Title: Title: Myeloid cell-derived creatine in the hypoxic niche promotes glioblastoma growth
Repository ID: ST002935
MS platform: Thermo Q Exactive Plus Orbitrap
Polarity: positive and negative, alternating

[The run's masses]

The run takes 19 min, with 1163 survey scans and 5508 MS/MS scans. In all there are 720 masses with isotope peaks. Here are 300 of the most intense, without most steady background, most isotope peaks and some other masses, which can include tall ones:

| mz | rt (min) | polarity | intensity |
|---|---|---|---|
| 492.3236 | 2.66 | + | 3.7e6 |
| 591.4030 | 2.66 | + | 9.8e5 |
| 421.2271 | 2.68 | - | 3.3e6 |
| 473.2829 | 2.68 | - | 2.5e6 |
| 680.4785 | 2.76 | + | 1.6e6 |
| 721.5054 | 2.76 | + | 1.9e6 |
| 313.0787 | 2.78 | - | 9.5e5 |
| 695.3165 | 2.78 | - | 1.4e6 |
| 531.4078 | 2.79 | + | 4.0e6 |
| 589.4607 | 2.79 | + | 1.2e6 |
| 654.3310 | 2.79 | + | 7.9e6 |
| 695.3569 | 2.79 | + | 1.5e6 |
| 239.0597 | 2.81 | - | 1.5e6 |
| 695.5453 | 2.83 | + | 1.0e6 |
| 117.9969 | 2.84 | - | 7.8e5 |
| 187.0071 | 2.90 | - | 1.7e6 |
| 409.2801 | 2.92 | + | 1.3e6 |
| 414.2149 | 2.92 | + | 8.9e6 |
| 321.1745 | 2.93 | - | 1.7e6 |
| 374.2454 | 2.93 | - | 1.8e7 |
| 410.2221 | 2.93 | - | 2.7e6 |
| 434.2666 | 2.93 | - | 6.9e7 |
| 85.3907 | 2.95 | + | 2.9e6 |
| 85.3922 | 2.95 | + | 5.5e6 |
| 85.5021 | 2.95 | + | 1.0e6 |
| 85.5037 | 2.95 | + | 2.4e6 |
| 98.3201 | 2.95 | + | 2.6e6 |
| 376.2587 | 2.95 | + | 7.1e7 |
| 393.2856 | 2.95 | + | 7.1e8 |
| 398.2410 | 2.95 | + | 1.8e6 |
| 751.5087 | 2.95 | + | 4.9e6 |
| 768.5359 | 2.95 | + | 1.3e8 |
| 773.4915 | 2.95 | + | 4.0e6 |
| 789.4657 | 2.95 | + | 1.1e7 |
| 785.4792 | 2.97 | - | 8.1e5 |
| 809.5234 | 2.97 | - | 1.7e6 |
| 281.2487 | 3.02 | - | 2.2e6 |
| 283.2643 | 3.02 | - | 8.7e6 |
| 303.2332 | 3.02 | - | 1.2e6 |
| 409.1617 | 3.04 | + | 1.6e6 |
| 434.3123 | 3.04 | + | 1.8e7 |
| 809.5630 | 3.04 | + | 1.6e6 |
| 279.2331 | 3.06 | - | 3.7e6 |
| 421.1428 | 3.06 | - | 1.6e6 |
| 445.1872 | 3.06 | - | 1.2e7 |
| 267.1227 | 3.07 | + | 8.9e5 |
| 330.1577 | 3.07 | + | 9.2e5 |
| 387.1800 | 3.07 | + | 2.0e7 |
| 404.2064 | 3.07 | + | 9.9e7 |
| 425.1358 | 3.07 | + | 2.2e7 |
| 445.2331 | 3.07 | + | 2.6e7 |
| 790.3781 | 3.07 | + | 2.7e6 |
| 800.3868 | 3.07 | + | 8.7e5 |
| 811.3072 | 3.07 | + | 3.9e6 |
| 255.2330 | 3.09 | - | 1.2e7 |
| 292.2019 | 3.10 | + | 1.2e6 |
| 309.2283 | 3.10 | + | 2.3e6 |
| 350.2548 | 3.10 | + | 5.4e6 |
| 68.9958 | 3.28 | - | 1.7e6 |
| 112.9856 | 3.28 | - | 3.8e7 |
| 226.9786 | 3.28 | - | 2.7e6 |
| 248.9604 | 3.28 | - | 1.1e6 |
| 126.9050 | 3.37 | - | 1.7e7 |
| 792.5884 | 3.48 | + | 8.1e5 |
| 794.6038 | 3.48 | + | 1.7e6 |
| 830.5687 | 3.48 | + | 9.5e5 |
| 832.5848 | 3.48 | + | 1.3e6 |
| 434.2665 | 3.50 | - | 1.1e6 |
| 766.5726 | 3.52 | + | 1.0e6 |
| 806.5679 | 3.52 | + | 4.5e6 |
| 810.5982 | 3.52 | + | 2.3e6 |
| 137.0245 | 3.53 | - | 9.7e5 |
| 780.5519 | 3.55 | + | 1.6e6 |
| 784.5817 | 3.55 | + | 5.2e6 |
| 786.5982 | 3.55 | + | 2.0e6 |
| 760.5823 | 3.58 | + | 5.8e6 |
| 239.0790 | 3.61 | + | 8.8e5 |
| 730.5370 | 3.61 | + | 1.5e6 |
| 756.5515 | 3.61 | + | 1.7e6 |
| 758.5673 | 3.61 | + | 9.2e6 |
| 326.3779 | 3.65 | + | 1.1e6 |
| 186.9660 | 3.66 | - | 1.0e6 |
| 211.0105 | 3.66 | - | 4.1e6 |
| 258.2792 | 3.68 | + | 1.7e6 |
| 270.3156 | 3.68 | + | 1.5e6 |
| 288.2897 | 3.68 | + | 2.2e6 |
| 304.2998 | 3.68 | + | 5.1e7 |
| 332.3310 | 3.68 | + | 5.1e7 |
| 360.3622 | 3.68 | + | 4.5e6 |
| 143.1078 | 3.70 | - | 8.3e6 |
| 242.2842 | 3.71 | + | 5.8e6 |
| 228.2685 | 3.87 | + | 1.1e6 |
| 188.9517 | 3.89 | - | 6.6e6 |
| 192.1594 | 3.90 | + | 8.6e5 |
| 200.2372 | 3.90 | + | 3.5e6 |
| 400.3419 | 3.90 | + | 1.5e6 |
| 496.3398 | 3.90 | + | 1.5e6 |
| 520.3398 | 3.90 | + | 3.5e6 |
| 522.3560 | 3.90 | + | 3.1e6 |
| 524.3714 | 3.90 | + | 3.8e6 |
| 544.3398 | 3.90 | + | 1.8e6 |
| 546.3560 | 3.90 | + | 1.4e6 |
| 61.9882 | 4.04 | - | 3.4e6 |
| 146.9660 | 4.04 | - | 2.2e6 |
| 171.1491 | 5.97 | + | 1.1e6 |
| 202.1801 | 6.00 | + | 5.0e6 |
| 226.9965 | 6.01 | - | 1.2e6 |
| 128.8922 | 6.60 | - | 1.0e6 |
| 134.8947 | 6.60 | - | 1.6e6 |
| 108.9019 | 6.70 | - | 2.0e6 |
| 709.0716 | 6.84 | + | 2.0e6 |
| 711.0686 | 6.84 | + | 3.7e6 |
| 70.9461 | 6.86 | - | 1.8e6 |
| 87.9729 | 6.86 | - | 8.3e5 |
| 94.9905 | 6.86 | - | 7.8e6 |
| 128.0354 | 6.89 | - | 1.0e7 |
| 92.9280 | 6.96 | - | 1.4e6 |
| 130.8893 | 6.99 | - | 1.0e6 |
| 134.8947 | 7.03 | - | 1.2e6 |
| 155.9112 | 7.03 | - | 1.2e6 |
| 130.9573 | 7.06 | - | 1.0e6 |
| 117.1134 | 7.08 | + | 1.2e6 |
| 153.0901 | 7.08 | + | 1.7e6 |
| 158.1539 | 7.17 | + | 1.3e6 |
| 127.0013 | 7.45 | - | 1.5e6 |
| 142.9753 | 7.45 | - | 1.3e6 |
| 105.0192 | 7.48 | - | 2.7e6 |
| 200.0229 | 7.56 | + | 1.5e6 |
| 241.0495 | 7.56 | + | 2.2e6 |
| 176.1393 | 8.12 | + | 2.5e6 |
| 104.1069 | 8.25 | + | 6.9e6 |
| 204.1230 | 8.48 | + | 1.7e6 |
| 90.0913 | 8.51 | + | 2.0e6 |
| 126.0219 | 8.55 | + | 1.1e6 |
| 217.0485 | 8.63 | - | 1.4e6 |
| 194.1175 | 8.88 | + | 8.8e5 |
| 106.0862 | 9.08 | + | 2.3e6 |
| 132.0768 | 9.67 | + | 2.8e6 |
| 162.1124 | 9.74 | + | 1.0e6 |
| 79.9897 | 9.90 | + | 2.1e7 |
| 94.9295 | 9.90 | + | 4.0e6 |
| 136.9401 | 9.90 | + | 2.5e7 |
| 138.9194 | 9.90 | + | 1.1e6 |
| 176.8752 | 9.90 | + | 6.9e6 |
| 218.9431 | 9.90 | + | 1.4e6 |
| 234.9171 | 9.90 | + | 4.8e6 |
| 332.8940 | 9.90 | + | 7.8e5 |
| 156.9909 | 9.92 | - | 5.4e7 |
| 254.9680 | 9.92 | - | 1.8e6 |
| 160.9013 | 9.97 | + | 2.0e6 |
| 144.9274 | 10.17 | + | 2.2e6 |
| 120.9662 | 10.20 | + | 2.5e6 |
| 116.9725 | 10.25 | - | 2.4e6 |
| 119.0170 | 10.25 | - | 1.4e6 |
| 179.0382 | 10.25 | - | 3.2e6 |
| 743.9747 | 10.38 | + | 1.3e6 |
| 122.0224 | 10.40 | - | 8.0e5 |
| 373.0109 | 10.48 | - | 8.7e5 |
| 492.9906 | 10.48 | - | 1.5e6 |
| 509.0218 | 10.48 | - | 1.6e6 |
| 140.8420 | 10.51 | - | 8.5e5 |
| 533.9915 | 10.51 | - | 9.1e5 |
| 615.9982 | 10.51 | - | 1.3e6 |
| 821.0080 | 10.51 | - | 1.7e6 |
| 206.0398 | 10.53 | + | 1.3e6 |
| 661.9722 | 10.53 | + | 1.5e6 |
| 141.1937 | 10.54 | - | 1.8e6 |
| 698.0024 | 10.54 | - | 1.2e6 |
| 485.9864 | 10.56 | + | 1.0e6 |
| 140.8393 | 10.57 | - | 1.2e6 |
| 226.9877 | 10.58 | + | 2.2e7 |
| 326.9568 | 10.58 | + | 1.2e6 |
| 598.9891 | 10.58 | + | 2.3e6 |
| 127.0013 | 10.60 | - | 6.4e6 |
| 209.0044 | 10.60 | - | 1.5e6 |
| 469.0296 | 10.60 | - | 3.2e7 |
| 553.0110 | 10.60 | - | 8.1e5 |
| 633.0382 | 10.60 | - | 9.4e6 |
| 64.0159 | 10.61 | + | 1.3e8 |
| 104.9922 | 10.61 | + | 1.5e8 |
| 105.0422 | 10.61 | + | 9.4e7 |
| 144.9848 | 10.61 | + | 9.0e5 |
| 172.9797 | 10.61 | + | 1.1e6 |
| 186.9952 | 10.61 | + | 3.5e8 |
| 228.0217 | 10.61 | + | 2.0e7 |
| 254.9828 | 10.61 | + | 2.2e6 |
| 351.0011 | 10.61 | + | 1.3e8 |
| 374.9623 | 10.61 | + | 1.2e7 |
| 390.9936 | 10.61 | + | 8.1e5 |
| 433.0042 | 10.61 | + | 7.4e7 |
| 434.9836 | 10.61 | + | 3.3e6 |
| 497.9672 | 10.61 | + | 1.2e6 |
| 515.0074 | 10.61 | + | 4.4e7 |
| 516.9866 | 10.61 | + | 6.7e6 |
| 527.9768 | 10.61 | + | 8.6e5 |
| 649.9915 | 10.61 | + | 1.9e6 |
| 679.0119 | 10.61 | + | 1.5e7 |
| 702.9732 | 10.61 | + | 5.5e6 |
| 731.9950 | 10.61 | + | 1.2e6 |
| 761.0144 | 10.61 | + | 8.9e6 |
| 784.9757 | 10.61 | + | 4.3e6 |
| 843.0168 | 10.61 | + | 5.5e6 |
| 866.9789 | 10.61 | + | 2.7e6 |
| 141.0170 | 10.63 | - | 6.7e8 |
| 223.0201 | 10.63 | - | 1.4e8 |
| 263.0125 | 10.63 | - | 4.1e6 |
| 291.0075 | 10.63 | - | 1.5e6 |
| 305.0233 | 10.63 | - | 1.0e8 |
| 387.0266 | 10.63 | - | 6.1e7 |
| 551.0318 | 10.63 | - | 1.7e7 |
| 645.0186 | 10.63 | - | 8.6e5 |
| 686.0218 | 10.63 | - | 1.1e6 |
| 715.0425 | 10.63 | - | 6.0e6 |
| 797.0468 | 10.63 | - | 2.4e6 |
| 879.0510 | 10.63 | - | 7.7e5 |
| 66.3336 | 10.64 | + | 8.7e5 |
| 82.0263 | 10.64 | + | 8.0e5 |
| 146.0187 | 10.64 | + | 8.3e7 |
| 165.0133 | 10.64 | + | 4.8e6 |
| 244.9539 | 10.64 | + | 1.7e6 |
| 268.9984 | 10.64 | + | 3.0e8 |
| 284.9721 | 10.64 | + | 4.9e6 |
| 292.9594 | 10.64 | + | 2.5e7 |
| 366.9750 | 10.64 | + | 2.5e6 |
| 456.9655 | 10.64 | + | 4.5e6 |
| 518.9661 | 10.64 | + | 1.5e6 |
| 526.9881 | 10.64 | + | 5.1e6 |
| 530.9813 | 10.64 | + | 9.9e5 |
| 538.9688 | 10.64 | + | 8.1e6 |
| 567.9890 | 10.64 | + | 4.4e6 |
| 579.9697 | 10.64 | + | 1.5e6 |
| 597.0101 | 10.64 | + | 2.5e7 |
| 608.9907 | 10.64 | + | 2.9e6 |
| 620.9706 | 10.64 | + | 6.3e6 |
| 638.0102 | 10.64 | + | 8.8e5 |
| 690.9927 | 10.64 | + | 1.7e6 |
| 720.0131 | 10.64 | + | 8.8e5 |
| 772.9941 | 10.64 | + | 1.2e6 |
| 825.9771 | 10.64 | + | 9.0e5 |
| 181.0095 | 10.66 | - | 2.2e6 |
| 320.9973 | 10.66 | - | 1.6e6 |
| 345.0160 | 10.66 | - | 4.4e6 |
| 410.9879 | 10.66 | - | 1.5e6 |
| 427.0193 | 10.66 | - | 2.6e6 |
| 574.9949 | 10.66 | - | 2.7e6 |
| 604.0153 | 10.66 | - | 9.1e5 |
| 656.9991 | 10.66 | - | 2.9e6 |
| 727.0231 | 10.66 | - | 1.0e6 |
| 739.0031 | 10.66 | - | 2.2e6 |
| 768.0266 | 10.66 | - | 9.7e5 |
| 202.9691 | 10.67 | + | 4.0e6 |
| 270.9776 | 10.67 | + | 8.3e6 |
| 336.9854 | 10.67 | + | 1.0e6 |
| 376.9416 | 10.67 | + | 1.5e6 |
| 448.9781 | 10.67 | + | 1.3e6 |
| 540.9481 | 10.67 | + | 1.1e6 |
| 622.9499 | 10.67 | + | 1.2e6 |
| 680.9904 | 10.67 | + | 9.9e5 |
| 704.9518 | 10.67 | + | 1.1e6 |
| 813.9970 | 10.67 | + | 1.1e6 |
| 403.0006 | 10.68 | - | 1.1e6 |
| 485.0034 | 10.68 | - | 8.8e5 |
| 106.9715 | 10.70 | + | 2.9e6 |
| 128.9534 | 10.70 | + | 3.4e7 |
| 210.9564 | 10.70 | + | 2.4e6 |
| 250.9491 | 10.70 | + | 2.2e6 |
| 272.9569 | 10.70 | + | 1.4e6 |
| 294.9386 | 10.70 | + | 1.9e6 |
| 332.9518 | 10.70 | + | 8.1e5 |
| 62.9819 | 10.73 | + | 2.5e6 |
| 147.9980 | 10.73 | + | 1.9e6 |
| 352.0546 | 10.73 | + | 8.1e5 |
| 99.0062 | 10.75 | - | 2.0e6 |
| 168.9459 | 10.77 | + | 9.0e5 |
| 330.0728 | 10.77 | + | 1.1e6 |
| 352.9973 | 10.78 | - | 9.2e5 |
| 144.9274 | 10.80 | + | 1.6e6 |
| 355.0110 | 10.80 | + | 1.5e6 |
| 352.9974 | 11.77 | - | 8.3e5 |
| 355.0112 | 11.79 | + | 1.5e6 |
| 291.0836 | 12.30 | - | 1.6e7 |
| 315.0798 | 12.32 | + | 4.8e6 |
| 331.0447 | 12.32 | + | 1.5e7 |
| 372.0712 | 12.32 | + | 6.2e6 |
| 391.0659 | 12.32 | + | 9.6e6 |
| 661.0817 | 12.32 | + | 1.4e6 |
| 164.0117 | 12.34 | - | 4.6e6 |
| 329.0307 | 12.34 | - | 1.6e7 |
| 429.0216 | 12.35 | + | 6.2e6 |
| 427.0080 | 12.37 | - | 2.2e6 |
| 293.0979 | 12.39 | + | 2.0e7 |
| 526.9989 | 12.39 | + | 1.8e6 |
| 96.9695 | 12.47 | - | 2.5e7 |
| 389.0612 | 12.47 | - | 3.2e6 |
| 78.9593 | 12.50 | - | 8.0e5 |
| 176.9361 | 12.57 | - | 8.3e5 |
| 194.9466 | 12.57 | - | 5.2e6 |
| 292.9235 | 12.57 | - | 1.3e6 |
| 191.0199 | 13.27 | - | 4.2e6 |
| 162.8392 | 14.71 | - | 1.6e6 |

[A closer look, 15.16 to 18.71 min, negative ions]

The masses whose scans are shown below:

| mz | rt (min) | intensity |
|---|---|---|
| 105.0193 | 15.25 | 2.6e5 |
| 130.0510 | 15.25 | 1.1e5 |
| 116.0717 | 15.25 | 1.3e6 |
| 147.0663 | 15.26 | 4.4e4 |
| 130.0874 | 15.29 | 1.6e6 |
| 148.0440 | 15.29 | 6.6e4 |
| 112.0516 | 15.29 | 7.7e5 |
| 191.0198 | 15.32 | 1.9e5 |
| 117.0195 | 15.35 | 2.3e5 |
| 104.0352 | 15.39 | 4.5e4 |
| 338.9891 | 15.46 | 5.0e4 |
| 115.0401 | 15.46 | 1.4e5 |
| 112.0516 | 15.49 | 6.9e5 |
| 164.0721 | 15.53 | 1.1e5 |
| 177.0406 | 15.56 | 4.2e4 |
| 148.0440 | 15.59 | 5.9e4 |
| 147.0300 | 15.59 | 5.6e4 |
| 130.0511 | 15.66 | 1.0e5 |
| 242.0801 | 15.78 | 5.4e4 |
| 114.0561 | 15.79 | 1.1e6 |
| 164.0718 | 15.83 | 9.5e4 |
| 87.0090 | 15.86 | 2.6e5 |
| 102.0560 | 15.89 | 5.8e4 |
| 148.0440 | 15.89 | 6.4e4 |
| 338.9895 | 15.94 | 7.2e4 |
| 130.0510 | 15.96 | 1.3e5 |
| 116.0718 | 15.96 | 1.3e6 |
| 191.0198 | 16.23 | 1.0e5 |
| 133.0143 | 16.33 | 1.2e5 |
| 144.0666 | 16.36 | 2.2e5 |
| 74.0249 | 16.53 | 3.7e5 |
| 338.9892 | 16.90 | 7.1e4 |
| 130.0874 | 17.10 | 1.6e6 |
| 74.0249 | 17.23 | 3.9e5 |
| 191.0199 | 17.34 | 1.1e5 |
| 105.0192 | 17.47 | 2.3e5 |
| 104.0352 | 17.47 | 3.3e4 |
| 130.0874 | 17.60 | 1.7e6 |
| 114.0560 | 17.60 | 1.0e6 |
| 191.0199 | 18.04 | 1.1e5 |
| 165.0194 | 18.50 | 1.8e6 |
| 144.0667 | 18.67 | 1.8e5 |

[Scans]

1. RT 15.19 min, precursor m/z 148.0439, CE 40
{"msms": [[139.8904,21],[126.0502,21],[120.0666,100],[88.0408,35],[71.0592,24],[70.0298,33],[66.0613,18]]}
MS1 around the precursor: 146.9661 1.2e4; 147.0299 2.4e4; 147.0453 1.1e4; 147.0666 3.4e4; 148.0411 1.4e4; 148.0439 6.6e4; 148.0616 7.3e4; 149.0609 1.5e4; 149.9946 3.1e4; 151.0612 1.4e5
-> Tentative composition C5H10NO2S-. This spectrum alone may not be enough to confirm it. Much of the strong signal is not assigned to this ion. The spectrum may be mixed.

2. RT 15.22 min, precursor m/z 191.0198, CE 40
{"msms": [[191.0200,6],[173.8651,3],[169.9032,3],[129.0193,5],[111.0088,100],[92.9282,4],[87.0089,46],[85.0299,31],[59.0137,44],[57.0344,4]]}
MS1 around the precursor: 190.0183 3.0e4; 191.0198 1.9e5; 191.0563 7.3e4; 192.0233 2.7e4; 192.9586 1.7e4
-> [M-H]-, C6H8O7, O=C(O)CC(O)(CC(=O)O)C(=O)O, Citric acid [level 2].
Peak formulas, by exact mass:
- 57.0344 C3H5O- (loss of C3H2O6)
- 59.0137 C2H3O2- acetate or sugar cross-ring ion
- 85.0299 C4H5O2- (loss of C2H2O5)
- 87.0089 C3H3O3- (loss of C3H4O4)
- 111.0088 C5H3O3- (loss of CH4O4)
- 129.0193 C5H5O4- (loss of CH2O3)
- 191.0200 precursor

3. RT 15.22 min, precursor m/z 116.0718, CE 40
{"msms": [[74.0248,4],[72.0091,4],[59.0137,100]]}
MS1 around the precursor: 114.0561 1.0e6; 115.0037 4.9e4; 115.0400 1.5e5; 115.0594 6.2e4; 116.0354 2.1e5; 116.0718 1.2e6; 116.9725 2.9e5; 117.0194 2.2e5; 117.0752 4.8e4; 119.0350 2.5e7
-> Composition C5H10NO2-; not identified further.
Peak formulas, by exact mass:
- 59.0137 C2H3O2- (loss of C3H7N)
- 74.0248 C2H4NO2- (loss of C3H6)

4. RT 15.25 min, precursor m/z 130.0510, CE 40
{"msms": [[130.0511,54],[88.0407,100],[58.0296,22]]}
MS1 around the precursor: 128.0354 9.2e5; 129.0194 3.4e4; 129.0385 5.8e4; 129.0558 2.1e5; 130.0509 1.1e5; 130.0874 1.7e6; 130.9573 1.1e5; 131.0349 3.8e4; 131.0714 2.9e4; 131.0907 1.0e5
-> [M-H]- of C5H9NO3; a weak lead is N-acetylalanine, CC(=O)NC(C)C(=O)O or something close to it. Likely class: Carboxylic acids and derivatives. The spectrum may be mixed.
Candidates for C5H9NO3 [M-H]-, with the chance of each:
- N-acetylalanine, CC(=O)NC(C)C(=O)O: 26%
- N-Acetyl-beta-alanine, CC(=O)NCCC(=O)O: 17%
- something else: 57%
Peak formulas, by exact mass:
- 58.0296 C2H4NO- (loss of C3H4O2)
- 88.0407 C3H6NO2- (loss of C2H2O)
- 130.0511 precursor

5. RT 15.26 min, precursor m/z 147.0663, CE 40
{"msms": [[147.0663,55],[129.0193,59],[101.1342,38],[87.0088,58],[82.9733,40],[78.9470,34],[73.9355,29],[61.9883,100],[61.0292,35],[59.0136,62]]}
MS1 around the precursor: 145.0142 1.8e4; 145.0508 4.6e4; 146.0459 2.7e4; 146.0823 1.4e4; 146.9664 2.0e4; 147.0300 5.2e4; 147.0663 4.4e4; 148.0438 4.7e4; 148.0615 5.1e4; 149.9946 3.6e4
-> Composition C6H11O4-; not identified further. Much of the strong signal is not assigned to this ion. The spectrum may be mixed.

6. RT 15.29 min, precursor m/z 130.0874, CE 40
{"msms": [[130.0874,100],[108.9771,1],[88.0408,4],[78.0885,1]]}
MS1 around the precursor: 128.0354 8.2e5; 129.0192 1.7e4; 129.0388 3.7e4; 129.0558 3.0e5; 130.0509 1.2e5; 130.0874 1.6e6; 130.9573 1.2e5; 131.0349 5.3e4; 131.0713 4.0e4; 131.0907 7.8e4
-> Composition C6H12NO2-; not identified further.
Peak formulas, by exact mass:
- 88.0408 C3H6NO2- (loss of C3H6)
- 130.0874 precursor

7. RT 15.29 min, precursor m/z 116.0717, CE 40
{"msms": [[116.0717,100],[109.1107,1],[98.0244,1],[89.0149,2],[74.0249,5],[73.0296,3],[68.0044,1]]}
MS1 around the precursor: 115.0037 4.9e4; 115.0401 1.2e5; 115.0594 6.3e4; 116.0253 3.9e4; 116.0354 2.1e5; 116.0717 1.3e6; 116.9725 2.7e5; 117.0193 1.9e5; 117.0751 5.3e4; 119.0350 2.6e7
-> Composition C5H10NO2-; not identified further.
Peak formulas, by exact mass:
- 73.0296 C3H5O2- (loss of C2H5N)
- 74.0249 C2H4NO2- (loss of C3H6)
- 116.0717 precursor

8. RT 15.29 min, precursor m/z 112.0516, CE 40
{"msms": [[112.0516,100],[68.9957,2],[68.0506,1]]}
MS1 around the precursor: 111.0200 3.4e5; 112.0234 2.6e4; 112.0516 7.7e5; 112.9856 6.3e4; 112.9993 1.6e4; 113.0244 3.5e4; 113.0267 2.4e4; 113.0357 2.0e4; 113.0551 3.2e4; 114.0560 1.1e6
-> C4H6N3O-; most likely C4H7N3O as [M-H]-. No structure assigned.

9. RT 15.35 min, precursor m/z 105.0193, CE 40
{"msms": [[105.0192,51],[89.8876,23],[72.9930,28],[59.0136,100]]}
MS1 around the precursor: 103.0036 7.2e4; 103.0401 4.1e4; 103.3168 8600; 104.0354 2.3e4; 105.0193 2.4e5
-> Composition C3H5O4-; not identified further.
Peak formulas, by exact mass:
- 59.0136 C2H3O2- (loss of CH2O2)
- 72.9930 C2HO3- (loss of CH4O)
- 105.0192 precursor

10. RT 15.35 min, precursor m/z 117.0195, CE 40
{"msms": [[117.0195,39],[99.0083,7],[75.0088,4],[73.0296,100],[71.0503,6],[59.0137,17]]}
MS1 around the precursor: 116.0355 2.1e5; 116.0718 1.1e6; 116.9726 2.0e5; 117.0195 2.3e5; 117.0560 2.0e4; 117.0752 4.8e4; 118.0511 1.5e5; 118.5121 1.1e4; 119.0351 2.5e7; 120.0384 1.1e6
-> Composition C4H5O4-; not identified further.
Peak formulas, by exact mass:
- 59.0137 C2H3O2- (loss of C2H2O2)
- 73.0296 C3H5O2- (loss of CO2)
- 99.0083 C4H3O3- (loss of H2O)
- 117.0195 precursor

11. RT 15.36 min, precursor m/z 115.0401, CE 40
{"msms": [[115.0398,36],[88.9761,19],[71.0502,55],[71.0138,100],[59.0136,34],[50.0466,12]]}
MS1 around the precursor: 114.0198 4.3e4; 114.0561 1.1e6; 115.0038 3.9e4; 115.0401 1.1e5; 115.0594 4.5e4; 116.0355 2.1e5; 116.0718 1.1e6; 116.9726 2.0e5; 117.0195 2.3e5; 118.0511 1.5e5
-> C5H7O3-; most likely C5H8O3 as [M-H]-. No structure assigned.
Candidates for C5H8O3 [M-H]-, with the chance of each:
- 5-oxopentanoate, O=CCCCC(=O)O: 34%
- 4-methyloxetane-2-carboxylic acid, CC1CC(C(=O)O)O1: 11%
- 2-(3-methyloxiran-2-yl)acetic acid, CC1OC1CC(=O)O (in silico): 3%
- something else: 52%
Peak formulas, by exact mass:
- 59.0136 C2H3O2- (loss of C3H4O)
- 71.0138 C3H3O2- (loss of C2H4O)
- 71.0502 C4H7O- (loss of CO2)
- 115.0398 precursor

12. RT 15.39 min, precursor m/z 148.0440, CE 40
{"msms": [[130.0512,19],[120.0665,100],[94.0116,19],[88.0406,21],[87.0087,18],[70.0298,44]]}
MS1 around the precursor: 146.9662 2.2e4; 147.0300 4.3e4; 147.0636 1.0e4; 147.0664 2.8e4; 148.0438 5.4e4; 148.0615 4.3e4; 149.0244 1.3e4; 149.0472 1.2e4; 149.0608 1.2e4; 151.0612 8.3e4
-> Precursor loses 3 H2O to 94.0116. Low-mass fragments fit 88.0406 C3H6NO2-, 70.0298 C3H4NO-.

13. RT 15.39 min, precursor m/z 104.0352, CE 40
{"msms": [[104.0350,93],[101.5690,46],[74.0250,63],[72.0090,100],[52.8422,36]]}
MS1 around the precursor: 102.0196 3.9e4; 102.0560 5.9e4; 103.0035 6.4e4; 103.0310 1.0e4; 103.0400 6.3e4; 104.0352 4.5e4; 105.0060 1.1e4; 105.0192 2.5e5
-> [M-H]- of C3H7NO3; a weak lead is SERINE, NC(CO)C(=O)O or something close to it.
Candidates for C3H7NO3 [M-H]-, with the chance of each:
- SERINE, NC(CO)C(=O)O: 44%
- something else: 56%
Peak formulas, by exact mass:
- 72.0090 C2H2NO2- (loss of CH4O)
- 74.0250 C2H4NO2- (loss of CH2O)
- 104.0350 precursor

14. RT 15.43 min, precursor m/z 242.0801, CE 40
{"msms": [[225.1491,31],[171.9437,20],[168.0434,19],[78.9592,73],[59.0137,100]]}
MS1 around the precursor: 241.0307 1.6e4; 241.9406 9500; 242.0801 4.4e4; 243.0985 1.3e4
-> Composition C7H17NO6P-; not identified further.
Peak formulas, by exact mass:
- 59.0137 C2H3O2- (loss of C5H14NO4P)
- 78.9592 O3P- (loss of C7H17NO3)
- 168.0434 C4H11NO4P- (loss of C3H6O2)

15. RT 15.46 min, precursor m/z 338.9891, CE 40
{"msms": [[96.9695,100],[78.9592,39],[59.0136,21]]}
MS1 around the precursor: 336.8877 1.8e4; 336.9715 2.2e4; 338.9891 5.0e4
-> C6H13O12P2-; most likely C6H14O12P2 as [M-H]-. No structure assigned.
Candidates for C6H14O12P2 [M-H]-, with the chance of each:
- 1,6-di-O-phosphono-fructose, O=C(COP(=O)(O)O)C(O)C(O)C(O)COP(=O)(O)O: 23%
- Fosfructose, O=P(O)(O)OCC1OC(O)(COP(=O)(O)O)C(O)C1O: 11%
- Glucose-1,6-diphosphate, O=P(O)(O)OCC1OC(OP(=O)(O)O)C(O)C(O)C1O: 9%
- Fructose 2,6-bisphosphate, O=P(O)(O)OCC1OC(CO)(OP(=O)(O)O)C(O)C1O: 5%
- something else: 52%
Peak formulas, by exact mass:
- 59.0136 C2H3O2-
- 78.9592 O3P-
- 96.9695 H2O4P-

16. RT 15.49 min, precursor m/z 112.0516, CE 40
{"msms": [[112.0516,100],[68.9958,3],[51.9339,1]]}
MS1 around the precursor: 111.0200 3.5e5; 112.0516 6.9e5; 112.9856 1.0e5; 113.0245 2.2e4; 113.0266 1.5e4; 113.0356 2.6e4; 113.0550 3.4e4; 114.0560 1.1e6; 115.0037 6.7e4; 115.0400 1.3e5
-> Composition C4H6N3O-; not identified further. A better scan would help confirm this.

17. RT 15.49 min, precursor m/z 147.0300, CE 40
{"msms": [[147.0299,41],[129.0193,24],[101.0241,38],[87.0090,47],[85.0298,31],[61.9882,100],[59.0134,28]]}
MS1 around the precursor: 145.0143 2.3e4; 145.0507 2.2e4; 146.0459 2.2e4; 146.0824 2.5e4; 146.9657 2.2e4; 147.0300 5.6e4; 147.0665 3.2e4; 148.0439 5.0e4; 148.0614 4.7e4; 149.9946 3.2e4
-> Composition C5H7O5-; not identified further.
Peak formulas, by exact mass:
- 59.0134 C2H3O2- (loss of C3H4O3)
- 85.0298 C4H5O2- (loss of CH2O3)
- 87.0090 C3H3O3- (loss of C2H4O2)
- 101.0241 C4H5O3- (loss of CH2O2)
- 129.0193 C5H5O4- (loss of H2O)
- 147.0299 precursor

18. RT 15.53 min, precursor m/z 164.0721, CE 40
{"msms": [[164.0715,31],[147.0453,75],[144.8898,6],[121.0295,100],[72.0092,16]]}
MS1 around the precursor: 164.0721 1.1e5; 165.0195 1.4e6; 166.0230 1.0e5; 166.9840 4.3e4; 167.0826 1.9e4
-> Tentatively Phenylalanine, NC(Cc1ccccc1)C(=O)O (C9H11NO2, [M-H]-).
Candidates for C9H11NO2 [M-H]-, with the chance of each:
- Phenylalanine, NC(Cc1ccccc1)C(=O)O: 54%
- something else: 46%
Peak formulas, by exact mass:
- 72.0092 C2H2NO2- (loss of C7H8)
- 121.0295 C7H5O2- (loss of C2H5N)
- 147.0453 C9H7O2- (loss of NH3)
- 164.0715 precursor

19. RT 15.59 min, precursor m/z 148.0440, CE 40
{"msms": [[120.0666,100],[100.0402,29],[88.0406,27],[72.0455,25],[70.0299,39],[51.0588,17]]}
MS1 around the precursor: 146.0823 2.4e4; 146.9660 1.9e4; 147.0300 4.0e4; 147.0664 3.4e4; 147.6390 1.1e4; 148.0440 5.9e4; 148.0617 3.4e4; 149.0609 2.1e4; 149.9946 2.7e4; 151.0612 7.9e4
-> Composition C5H10NO2S-; not identified further.
Peak formulas, by exact mass:
- 70.0299 C3H4NO- (loss of C2H6OS)
- 72.0455 C3H6NO- (loss of C2H4OS)
- 88.0406 C3H6NO2- (loss of C2H4S)
- 100.0402 C4H6NO2- (loss of CH4S)

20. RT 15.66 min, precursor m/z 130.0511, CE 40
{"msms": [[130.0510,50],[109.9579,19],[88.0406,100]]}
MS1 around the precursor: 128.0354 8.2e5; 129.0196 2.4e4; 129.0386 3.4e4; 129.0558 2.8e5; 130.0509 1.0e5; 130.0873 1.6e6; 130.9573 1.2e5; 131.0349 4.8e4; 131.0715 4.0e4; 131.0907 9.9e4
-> C5H8NO3-; most likely C5H9NO3 as [M-H]-. No structure assigned. A better scan would help confirm this. The spectrum may be mixed.
Candidates for C5H9NO3 [M-H]-, with the chance of each:
- N-acetylalanine, CC(=O)NC(C)C(=O)O: 46%
- something else: 54%
Peak formulas, by exact mass:
- 88.0406 C3H6NO2- (loss of C2H2O)
- 130.0510 precursor

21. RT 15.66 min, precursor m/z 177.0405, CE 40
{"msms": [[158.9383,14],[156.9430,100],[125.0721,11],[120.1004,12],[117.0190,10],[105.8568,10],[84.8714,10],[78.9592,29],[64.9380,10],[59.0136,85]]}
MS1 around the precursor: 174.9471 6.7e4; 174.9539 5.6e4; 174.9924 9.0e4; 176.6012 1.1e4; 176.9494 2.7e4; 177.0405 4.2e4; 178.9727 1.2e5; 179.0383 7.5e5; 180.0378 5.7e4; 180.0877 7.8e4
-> Tentative composition C6H9O6-. Much of the strong signal is not assigned to this ion.

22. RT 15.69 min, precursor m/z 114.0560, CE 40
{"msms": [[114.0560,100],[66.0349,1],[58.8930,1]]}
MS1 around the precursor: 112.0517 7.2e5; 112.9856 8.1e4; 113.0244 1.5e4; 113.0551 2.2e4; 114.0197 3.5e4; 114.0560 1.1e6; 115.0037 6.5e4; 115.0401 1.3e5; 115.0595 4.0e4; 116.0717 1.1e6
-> C5H8NO2-; most likely C5H9NO2 as [M-H]-. No structure assigned. A better scan would help confirm this.
Peak formulas, by exact mass:
- 66.0349 C4H4N- (loss of CH4O2)
- 114.0560 precursor

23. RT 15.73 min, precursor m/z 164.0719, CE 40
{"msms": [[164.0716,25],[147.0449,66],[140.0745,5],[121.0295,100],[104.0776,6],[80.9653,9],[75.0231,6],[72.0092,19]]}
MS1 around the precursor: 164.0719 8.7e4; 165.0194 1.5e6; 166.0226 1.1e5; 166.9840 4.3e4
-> Tentatively Phenylalanine, NC(Cc1ccccc1)C(=O)O (C9H11NO2, [M-H]-).
Candidates for C9H11NO2 [M-H]-, with the chance of each:
- Phenylalanine, NC(Cc1ccccc1)C(=O)O: 54%
- something else: 46%
Peak formulas, by exact mass:
- 72.0092 C2H2NO2- (loss of C7H8)
- 121.0295 C7H5O2- (loss of C2H5N)
- 147.0449 C9H7O2- (loss of NH3)
- 164.0716 precursor

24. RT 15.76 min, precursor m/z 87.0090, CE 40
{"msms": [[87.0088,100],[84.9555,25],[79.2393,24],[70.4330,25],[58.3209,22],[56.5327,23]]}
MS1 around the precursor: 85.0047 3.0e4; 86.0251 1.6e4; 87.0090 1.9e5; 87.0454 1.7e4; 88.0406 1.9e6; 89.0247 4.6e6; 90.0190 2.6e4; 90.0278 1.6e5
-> Tentative composition C3H3O3-. Another ion of the same compound would help confirm this. Much of the strong signal is not assigned to this ion.

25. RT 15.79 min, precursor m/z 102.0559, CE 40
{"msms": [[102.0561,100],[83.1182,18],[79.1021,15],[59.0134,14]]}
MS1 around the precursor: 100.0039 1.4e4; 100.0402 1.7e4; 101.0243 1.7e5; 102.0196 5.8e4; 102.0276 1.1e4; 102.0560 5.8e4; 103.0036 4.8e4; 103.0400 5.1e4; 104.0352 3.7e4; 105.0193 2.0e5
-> C4H8NO2-; most likely C4H9NO2 as [M-H]-. No structure assigned. The spectrum may be mixed.

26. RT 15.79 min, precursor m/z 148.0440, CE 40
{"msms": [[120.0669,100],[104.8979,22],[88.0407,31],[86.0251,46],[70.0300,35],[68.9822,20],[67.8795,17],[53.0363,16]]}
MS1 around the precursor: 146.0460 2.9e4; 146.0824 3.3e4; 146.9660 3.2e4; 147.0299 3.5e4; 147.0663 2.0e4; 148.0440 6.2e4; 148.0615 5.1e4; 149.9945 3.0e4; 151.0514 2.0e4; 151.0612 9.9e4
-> Composition C5H10NO2S-; not identified further. Much of the strong signal is not assigned to this ion.

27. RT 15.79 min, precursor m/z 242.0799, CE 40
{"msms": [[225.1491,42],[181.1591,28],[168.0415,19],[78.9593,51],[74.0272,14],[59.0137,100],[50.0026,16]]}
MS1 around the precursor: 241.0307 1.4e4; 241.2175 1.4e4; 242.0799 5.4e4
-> Composition C7H17NO6P-; not identified further. A better scan would help confirm this.
Peak formulas, by exact mass:
- 59.0137 C2H3O2- (loss of C5H14NO4P)
- 78.9593 O3P- (loss of C7H17NO3)

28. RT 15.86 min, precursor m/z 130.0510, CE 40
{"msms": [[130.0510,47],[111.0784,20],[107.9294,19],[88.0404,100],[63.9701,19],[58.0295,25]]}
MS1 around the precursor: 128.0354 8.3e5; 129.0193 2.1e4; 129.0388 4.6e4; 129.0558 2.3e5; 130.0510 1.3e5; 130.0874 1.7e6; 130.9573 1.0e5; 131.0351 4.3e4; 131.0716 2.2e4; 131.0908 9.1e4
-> [M-H]- of C5H9NO3; a weak lead is N-acetylalanine, CC(=O)NC(C)C(=O)O or something close to it. The spectrum may be mixed.
Candidates for C5H9NO3 [M-H]-, with the chance of each:
- N-acetylalanine, CC(=O)NC(C)C(=O)O: 48%
- 2-(1-hydroxyethenylamino)propanoic acid, C=C(O)NC(C)C(=O)O: 21%
- N-Acetyl-beta-alanine, CC(=O)NCCC(=O)O: 13%
- something else: 18%
Peak formulas, by exact mass:
- 58.0295 C2H4NO- (loss of C3H4O2)
- 88.0404 C3H6NO2- (loss of C2H2O)
- 130.0510 precursor

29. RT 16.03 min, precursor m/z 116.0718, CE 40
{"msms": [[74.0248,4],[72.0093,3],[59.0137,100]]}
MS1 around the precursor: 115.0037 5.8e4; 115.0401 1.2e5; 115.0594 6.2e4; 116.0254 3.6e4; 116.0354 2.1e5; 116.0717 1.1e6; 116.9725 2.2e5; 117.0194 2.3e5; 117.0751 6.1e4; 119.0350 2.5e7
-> Composition C5H10NO2-; not identified further.
Peak formulas, by exact mass:
- 59.0137 C2H3O2- (loss of C3H7N)
- 74.0248 C2H4NO2- (loss of C3H6)

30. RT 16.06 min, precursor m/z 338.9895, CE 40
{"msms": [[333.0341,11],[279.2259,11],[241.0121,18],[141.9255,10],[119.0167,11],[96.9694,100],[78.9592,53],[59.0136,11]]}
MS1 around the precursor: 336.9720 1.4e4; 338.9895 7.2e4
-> C6H13O12P2-; most likely C6H14O12P2 as [M-H]-. No structure assigned.
Peak formulas, by exact mass:
- 59.0136 C2H3O2-
- 78.9592 O3P-
- 96.9694 H2O4P-
- 241.0121 C6H10O8P- (loss of H3PO4)

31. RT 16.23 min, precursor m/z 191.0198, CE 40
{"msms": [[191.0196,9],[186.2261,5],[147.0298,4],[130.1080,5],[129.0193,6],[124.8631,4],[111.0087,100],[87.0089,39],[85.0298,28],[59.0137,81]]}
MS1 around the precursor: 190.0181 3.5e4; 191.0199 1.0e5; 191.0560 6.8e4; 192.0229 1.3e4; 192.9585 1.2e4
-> C6H7O7-; most likely C6H8O7 as [M-H]-. No structure assigned.
Candidates for C6H8O7 [M-H]-, with the chance of each:
- Citric acid, O=C(O)CC(O)(CC(=O)O)C(=O)O: 29%
- Isocitric acid, O=C(O)CC(C(=O)O)C(O)C(=O)O: 8%
- 2,3,4,5-tetrahydroxy-6-oxohex-2-enoic acid, O=CC(O)C(O)C(O)=C(O)C(=O)O: 7%
- something else: 56%
Peak formulas, by exact mass:
- 59.0137 C2H3O2- (loss of C4H4O5)
- 85.0298 C4H5O2- (loss of C2H2O5)
- 87.0089 C3H3O3- (loss of C3H4O4)
- 111.0087 C5H3O3- (loss of CH4O4)
- 129.0193 C5H5O4- (loss of CH2O3)
- 147.0298 C5H7O5- (loss of CO2)
- 191.0196 precursor

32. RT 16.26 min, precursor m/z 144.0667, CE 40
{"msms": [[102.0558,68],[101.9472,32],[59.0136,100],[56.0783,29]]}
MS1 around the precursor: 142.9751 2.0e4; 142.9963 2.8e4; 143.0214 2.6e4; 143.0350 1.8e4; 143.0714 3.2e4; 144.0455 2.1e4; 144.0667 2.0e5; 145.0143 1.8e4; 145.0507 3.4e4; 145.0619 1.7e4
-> C6H10NO3-; most likely C6H11NO3 as [M-H]-. No structure assigned.
Peak formulas, by exact mass:
- 59.0136 C2H3O2- (loss of C4H7NO)
- 102.0558 C4H8NO2- (loss of C2H2O)

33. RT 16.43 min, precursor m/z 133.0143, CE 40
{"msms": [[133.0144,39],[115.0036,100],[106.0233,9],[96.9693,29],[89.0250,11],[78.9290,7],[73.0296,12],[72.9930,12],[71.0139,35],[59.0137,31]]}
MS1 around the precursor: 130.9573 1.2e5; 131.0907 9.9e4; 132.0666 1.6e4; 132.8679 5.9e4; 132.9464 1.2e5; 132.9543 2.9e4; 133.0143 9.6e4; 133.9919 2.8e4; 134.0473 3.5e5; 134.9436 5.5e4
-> C4H6O5, [M-H]-: Malic acid or an isomer (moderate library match). OC(CC(=O)O)C(=O)O.
Peak formulas, by exact mass:
- 59.0137 C2H3O2- (loss of C2H2O3)
- 71.0139 C3H3O2- (loss of CH2O3)
- 72.9930 C2HO3- (loss of C2H4O2)
- 89.0250 C3H5O3- (loss of CO2)
- 115.0036 C4H3O4- (loss of H2O)
- 133.0144 precursor

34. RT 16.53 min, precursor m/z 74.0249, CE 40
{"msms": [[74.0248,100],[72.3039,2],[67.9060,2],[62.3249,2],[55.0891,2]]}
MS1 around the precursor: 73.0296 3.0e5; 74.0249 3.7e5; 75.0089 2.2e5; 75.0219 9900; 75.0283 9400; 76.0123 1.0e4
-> Tentative composition C2H4NO2-. A better scan would help confirm this.

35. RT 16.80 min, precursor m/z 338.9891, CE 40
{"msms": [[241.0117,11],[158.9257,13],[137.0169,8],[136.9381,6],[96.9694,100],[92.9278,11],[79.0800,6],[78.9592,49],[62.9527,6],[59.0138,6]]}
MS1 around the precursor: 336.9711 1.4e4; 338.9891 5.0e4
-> C6H13O12P2-; most likely C6H14O12P2 as [M-H]-. No structure assigned. Likely class: Organooxygen compounds.
Peak formulas, by exact mass:
- 59.0138 C2H3O2-
- 78.9592 O3P-
- 96.9694 H2O4P-
- 241.0117 C6H10O8P- (loss of H3PO4)

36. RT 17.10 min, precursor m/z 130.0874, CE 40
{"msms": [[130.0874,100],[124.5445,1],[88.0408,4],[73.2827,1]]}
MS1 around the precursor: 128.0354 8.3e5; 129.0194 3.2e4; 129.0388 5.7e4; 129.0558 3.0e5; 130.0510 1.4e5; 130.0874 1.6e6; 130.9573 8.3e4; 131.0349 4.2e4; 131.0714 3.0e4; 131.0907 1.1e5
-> Composition C6H12NO2-; not identified further. A better scan would help confirm this.
Peak formulas, by exact mass:
- 88.0408 C3H6NO2- (loss of C3H6)
- 130.0874 precursor

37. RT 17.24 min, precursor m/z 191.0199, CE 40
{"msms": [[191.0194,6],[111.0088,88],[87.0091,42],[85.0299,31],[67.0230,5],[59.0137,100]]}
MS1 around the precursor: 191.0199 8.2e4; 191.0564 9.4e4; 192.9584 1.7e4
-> Composition C6H7O7-; not identified further.
Peak formulas, by exact mass:
- 59.0137 C2H3O2- (loss of C4H4O5)
- 85.0299 C4H5O2- (loss of C2H2O5)
- 87.0091 C3H3O3- (loss of C3H4O4)
- 111.0088 C5H3O3- (loss of CH4O4)
- 191.0194 precursor

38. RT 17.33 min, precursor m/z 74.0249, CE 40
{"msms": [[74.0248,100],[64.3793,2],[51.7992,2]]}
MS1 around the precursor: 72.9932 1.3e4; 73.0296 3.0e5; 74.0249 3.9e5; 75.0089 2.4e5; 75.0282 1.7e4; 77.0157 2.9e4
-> Composition C2H4NO2-; not identified further. May be an in-source fragment.

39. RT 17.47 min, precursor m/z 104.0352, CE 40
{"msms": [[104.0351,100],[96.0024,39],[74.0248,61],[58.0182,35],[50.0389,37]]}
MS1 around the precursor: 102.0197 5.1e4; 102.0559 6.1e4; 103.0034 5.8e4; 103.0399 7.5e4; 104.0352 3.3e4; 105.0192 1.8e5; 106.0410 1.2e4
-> C3H6NO3-; most likely C3H7NO3 as [M-H]-. No structure assigned.

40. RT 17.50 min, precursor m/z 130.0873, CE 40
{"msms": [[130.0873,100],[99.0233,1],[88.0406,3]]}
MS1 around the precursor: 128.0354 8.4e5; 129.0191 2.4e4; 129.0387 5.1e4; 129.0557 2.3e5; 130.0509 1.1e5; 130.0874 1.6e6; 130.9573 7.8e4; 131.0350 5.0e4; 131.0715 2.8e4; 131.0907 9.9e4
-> Composition C6H12NO2-; not identified further. A better scan would help confirm this.
Peak formulas, by exact mass:
- 88.0406 C3H6NO2- (loss of C3H6)
- 130.0873 precursor

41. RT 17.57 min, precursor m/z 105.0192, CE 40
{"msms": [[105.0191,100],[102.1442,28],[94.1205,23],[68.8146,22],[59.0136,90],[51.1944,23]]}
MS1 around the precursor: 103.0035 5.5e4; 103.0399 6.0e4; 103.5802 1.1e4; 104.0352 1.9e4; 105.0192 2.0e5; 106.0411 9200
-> Composition C3H5O4-; not identified further. A better scan would help confirm this.

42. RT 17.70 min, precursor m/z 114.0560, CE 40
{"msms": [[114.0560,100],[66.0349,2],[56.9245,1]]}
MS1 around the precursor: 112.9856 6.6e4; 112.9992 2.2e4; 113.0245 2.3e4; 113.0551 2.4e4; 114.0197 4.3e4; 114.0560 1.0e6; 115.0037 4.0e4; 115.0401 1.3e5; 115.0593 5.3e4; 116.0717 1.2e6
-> C5H8NO2-; most likely C5H9NO2 as [M-H]-. No structure assigned. A better scan would help confirm this.
Candidates for C5H9NO2 [M-H]-, with the chance of each:
- N-Allylglycine, C=CCNCC(=O)O: 9%
- 2-methylprop-2-enylcarbamic acid, C=C(C)CNC(=O)O: 3%
- cyclobutylcarbamic acid, O=C(O)NC1CCC1: 3%
- something else: 85%
Peak formulas, by exact mass:
- 66.0349 C4H4N- (loss of CH4O2)
- 114.0560 precursor

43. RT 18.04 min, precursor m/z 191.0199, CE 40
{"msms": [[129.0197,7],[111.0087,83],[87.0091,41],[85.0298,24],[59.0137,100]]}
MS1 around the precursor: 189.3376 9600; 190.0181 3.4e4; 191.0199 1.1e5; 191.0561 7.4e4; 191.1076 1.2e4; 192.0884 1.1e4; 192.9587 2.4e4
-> [M-H]- of C6H8O7; a weak lead is Citric acid, O=C(O)CC(O)(CC(=O)O)C(=O)O or something close to it.
Candidates for C6H8O7 [M-H]-, with the chance of each:
- Citric acid, O=C(O)CC(O)(CC(=O)O)C(=O)O: 48%
- 2-(dioxiran-3-ylmethyl)-2-hydroxybutanedioic acid, O=C(O)CC(O)(CC1OO1)C(=O)O: 10%
- Glucaro-1,4-lactone, O=C1OC(C(O)C(=O)O)C(O)C1O: 9%
- something else: 33%
Peak formulas, by exact mass:
- 59.0137 C2H3O2- (loss of C4H4O5)
- 85.0298 C4H5O2- (loss of C2H2O5)
- 87.0091 C3H3O3- (loss of C3H4O4)
- 111.0087 C5H3O3- (loss of CH4O4)
- 129.0197 C5H5O4- (loss of CH2O3)

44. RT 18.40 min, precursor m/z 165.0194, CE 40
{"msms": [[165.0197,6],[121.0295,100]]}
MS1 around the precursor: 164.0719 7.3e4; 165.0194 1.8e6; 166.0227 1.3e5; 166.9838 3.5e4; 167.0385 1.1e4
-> C8H5O4-; most likely C8H6O4 as [M-H]-. No structure assigned.
Peak formulas, by exact mass:
- 121.0295 C7H5O2- (loss of CO2)
- 165.0197 precursor

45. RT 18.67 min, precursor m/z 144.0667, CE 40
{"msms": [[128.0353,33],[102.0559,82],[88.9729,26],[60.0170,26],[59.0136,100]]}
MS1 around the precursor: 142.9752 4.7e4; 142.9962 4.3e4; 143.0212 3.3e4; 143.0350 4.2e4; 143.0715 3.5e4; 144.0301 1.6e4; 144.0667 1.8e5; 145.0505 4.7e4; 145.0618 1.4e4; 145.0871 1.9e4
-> C6H10NO3-; most likely C6H11NO3 as [M-H]-. No structure assigned.
Candidates for C6H11NO3 [M-H]-, with the chance of each:
- 2-acetamidobutanoic acid, CCC(NC(C)=O)C(=O)O: 19%
- 4-acetamidobutanoate, CC(=O)NCCCC(=O)O: 8%
- something else: 73%
Peak formulas, by exact mass:
- 59.0136 C2H3O2- (loss of C4H7NO)
- 102.0559 C4H8NO2- (loss of C2H2O)
- 128.0353 C5H6NO3- (loss of CH4)

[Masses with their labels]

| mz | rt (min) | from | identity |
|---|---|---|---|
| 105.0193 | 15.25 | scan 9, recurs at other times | C3H5O4- (perhaps background, or a peak's tail) |
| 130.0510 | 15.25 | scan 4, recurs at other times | tentatively N-acetylalanine or an isomer, C5H9NO3 [M-H]- (the spectrum may be mixed) (perhaps background, or a peak's tail) |
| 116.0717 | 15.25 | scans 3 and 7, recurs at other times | C5H10NO2- (perhaps background, or a peak's tail) |
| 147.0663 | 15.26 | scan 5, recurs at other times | probably C6H11O4- (the spectrum may be mixed) (perhaps background, or a peak's tail) |
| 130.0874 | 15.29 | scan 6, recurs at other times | C6H12NO2- (perhaps background, or a peak's tail) |
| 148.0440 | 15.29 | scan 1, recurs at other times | tentatively C5H10NO2S- (the spectrum may be mixed) (perhaps background, or a peak's tail) |
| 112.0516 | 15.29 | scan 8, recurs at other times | probably C4H7N3O [M-H]- (perhaps background, or a peak's tail) |
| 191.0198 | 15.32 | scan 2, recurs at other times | putatively Citric acid, C6H8O7 [M-H]- (perhaps background, or a peak's tail) |
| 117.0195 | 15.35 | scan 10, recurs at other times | C4H5O4- (perhaps background, or a peak's tail) |
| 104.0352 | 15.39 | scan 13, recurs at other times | tentatively SERINE or an isomer, C3H7NO3 [M-H]- (perhaps background, or a peak's tail) |
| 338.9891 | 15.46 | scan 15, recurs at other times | probably C6H14O12P2 [M-H]- (perhaps background, or a peak's tail) |
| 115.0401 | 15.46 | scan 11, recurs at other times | probably C5H8O3 [M-H]- (perhaps background, or a peak's tail) |
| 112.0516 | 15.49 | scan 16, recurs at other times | probably C4H6N3O- (perhaps background, or a peak's tail) |
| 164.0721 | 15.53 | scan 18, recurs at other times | tentatively Phenylalanine, C9H11NO2 [M-H]- (perhaps background, or a peak's tail) |
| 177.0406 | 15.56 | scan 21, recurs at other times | tentatively C6H9O6- (the spectrum may be mixed) (perhaps background, or a peak's tail) |
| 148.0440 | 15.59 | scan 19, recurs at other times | C5H10NO2S- (perhaps background, or a peak's tail) |
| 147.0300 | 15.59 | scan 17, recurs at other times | C5H7O5- (perhaps background, or a peak's tail) |
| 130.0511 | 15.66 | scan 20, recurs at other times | probably C5H9NO3 [M-H]- (the spectrum may be mixed) (perhaps background, or a peak's tail) |
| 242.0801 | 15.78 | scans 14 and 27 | C7H17NO6P- |
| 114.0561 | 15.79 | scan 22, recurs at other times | probably C5H9NO2 [M-H]- (perhaps background, or a peak's tail) |
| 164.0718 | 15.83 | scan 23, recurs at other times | tentatively Phenylalanine, C9H11NO2 [M-H]- (perhaps background, or a peak's tail) |
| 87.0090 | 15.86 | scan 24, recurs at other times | tentatively C3H3O3- (the spectrum may be mixed) (perhaps background, or a peak's tail) |
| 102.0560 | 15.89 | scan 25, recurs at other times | probably C4H9NO2 [M-H]- (the spectrum may be mixed) (perhaps background, or a peak's tail) |
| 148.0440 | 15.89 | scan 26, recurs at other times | probably C5H10NO2S- (the spectrum may be mixed) (perhaps background, or a peak's tail) |
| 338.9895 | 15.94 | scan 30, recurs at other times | probably C6H14O12P2 [M-H]- (perhaps background, or a peak's tail) |
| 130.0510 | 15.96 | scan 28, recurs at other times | tentatively N-acetylalanine or an isomer, C5H9NO3 [M-H]- (the spectrum may be mixed) (perhaps background, or a peak's tail) |
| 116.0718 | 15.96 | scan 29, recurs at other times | C5H10NO2- (perhaps background, or a peak's tail) |
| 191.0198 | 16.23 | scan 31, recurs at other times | probably C6H8O7 [M-H]- (perhaps background, or a peak's tail) |
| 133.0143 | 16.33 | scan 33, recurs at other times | tentatively Malic acid or an isomer, C4H6O5 [M-H]- (perhaps background, or a peak's tail) |
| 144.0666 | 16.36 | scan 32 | probably C6H11NO3 [M-H]- |
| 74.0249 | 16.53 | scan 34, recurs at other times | tentatively C2H4NO2- (perhaps background, or a peak's tail) |
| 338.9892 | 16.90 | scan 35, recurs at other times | probably C6H14O12P2 [M-H]- (perhaps background, or a peak's tail) |
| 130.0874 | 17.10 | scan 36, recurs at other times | probably C6H12NO2- (perhaps background, or a peak's tail) |
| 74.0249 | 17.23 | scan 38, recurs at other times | probably C2H4NO2- (perhaps background, or a peak's tail) |
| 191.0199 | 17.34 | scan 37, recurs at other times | C6H7O7- (perhaps background, or a peak's tail) |
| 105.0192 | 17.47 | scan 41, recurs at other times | probably C3H5O4- (perhaps background, or a peak's tail) |
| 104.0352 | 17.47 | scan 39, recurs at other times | probably C3H7NO3 [M-H]- (perhaps background, or a peak's tail) |
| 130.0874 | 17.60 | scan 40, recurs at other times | probably C6H12NO2- (perhaps background, or a peak's tail) |
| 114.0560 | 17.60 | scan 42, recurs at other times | probably C5H9NO2 [M-H]- (perhaps background, or a peak's tail) |
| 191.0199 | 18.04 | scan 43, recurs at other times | tentatively Citric acid or an isomer, C6H8O7 [M-H]- (perhaps background, or a peak's tail) |
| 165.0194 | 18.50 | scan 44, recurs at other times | probably C8H6O4 [M-H]- (perhaps background, or a peak's tail) |
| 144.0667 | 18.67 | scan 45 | probably C6H11NO3 [M-H]- |